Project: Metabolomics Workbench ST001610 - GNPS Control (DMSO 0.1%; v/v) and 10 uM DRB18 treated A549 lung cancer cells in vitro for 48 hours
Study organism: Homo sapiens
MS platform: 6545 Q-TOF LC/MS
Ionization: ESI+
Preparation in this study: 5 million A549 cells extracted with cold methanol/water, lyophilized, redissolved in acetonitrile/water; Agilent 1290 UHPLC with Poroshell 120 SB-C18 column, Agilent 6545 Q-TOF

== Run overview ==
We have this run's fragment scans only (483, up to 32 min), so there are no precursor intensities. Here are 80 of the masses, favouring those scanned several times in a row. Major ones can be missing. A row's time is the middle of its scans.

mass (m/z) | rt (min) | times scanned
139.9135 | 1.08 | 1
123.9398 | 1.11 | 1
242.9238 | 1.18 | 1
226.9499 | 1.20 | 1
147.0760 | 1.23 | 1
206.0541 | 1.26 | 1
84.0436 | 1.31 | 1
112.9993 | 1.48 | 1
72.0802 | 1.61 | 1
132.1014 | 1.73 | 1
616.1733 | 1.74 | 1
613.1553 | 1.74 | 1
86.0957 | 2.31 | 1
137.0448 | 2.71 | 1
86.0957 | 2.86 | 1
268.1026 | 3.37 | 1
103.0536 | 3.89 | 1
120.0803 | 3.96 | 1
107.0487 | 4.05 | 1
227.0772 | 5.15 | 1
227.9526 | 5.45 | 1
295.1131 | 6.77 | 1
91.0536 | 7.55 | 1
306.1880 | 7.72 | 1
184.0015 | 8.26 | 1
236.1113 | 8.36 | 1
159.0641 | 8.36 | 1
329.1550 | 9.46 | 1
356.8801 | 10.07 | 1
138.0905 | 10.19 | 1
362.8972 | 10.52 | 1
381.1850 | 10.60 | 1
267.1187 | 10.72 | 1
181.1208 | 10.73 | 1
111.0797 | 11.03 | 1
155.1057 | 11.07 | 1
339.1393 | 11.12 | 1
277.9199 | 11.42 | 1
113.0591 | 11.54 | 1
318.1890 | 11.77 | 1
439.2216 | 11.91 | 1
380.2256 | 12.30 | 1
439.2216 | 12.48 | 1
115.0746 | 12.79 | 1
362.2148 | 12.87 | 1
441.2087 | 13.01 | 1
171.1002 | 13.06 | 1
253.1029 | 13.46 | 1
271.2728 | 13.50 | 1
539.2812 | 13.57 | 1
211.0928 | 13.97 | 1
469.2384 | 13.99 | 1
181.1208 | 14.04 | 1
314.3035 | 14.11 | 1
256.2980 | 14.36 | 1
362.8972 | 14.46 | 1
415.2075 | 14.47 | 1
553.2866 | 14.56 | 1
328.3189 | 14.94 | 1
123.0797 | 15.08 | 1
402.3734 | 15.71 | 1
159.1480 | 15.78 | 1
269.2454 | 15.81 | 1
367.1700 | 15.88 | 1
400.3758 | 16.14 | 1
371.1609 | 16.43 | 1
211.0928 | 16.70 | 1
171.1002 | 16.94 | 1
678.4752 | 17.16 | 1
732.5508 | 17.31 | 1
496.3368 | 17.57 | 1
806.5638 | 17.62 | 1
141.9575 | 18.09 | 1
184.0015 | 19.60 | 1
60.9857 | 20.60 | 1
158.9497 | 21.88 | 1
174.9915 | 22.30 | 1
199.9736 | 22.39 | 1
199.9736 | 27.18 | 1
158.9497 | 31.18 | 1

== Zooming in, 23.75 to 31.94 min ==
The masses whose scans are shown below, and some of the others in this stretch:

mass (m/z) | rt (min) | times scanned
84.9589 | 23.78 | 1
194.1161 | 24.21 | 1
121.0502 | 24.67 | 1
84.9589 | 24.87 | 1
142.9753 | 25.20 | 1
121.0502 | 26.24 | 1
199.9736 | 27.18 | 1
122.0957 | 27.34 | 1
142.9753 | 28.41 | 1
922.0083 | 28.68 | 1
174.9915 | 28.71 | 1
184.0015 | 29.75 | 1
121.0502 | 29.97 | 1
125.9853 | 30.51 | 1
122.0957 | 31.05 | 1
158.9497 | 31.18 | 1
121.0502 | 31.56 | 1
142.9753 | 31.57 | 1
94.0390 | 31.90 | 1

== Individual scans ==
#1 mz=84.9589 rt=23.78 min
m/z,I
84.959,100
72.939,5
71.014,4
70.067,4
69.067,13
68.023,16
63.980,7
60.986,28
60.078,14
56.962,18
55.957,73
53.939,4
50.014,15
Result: Likely inorganic or metal-containing ion. Confidence 0.80.

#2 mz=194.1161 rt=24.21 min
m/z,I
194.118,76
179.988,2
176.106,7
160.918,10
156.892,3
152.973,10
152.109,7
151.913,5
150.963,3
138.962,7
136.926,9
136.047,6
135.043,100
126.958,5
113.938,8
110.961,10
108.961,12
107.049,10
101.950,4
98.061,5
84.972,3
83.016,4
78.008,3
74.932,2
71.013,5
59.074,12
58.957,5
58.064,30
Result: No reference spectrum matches. Formula: undetermined. By mass alone: 98.061 C5H8NO+, 58.064 C3H8N+.

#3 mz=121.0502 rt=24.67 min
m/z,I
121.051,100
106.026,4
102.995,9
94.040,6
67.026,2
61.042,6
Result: Best ion formula, uncertain: C4H9O4+.

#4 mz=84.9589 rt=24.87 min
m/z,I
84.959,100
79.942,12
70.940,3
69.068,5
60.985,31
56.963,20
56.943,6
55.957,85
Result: Likely inorganic or metal-containing ion. Confidence 0.80.

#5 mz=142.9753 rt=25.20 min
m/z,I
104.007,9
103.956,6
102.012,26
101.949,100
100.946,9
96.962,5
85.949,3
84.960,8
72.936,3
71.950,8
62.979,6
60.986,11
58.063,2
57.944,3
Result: Likely inorganic or metal-containing ion. Confidence 0.80.

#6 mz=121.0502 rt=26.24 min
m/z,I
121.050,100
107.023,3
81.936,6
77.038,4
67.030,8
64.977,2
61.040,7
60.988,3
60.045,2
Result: Best ion formula, uncertain: C4H9O4+.

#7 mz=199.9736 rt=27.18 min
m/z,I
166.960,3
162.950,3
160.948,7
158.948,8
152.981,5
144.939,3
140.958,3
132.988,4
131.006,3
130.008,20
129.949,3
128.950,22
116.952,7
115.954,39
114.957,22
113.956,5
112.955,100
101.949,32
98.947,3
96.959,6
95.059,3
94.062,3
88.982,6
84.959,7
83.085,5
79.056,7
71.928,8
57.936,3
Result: Likely inorganic or metal-containing ion. Confidence 0.80.

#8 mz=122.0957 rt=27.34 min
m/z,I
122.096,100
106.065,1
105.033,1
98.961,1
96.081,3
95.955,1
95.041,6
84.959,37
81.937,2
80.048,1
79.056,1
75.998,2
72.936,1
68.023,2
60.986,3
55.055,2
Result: Best ion formula, uncertain: C8H12N+.

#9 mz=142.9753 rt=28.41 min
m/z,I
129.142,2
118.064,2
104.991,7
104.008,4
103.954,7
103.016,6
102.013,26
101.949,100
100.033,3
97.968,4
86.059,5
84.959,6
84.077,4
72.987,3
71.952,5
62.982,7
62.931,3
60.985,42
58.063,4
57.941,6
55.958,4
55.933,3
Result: Likely inorganic or metal-containing ion. Confidence 0.80.

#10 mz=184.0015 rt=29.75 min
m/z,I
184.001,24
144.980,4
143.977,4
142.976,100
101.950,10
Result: Likely inorganic or metal-containing ion. Confidence 0.80.

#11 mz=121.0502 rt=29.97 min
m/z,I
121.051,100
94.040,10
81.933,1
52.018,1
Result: Best ion formula, uncertain: C4H9O4+.

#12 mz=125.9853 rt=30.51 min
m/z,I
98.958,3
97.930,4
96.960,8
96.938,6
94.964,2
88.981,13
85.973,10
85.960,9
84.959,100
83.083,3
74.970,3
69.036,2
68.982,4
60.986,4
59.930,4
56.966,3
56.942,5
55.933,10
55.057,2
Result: Likely inorganic or metal-containing ion. Confidence 0.80.

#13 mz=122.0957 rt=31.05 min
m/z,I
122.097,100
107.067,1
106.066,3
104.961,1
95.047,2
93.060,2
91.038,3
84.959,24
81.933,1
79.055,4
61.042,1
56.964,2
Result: Best ion formula, uncertain: C8H12N+.

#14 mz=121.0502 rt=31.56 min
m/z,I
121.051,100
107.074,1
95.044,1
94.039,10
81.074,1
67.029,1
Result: C5H5N4+; most likely C5H4N4 as [M+H]+. No structure assigned. Confidence 0.90.
Assigned peaks: 67.029 C3H3N2+ loss of C2H2N2; 94.039 C4H4N3+ loss of HCN; 121.051 precursor
Chance of each structure for C5H4N4 [M+H]+: Purine, c1ncc2nc[nH]c2n1 (0.16); 1H-pyrrolo[2,3-d]imidazol-5-imine, N=C1C=c2[nH]cnc2=N1 (0.04); not listed (0.80)

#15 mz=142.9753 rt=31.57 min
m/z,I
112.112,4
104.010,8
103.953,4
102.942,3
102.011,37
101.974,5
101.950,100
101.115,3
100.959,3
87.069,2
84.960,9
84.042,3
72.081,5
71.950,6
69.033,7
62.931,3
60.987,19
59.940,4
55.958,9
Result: Likely inorganic or metal-containing ion. Confidence 0.80.

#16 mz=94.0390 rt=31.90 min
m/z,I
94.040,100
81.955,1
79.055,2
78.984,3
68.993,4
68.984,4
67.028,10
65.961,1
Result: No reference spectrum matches. Formula: undetermined. Neutral losses: HCN to 67.028. By mass alone: 67.028 C3H3N2+.

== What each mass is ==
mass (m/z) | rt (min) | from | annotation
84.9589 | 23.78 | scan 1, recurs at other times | probably an inorganic or metal-containing ion (perhaps background, or a peak's tail)
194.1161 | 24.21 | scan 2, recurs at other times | unknown (perhaps background, or a peak's tail)
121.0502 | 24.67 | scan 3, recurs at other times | tentatively C4H9O4+ (perhaps background, or a peak's tail)
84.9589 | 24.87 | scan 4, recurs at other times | probably an inorganic or metal-containing ion (perhaps background, or a peak's tail)
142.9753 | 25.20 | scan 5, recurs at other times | probably an inorganic or metal-containing ion (perhaps background, or a peak's tail)
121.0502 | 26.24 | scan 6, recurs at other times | tentatively C4H9O4+ (perhaps background, or a peak's tail)
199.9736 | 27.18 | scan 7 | probably an inorganic or metal-containing ion
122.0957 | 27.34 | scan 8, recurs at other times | tentatively C8H12N+ (perhaps background, or a peak's tail)
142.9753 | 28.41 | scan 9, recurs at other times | probably an inorganic or metal-containing ion (perhaps background, or a peak's tail)
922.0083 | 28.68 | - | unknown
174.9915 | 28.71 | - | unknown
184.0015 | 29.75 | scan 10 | probably an inorganic or metal-containing ion
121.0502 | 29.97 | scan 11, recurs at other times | tentatively C4H9O4+ (perhaps background, or a peak's tail)
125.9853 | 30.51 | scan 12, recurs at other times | probably an inorganic or metal-containing ion (perhaps background, or a peak's tail)
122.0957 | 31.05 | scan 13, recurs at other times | tentatively C8H12N+ (perhaps background, or a peak's tail)
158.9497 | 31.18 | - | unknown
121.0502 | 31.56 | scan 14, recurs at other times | probably C5H4N4 [M+H]+ (perhaps background, or a peak's tail)
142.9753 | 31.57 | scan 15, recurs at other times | probably an inorganic or metal-containing ion (perhaps background, or a peak's tail)
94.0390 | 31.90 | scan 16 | unknown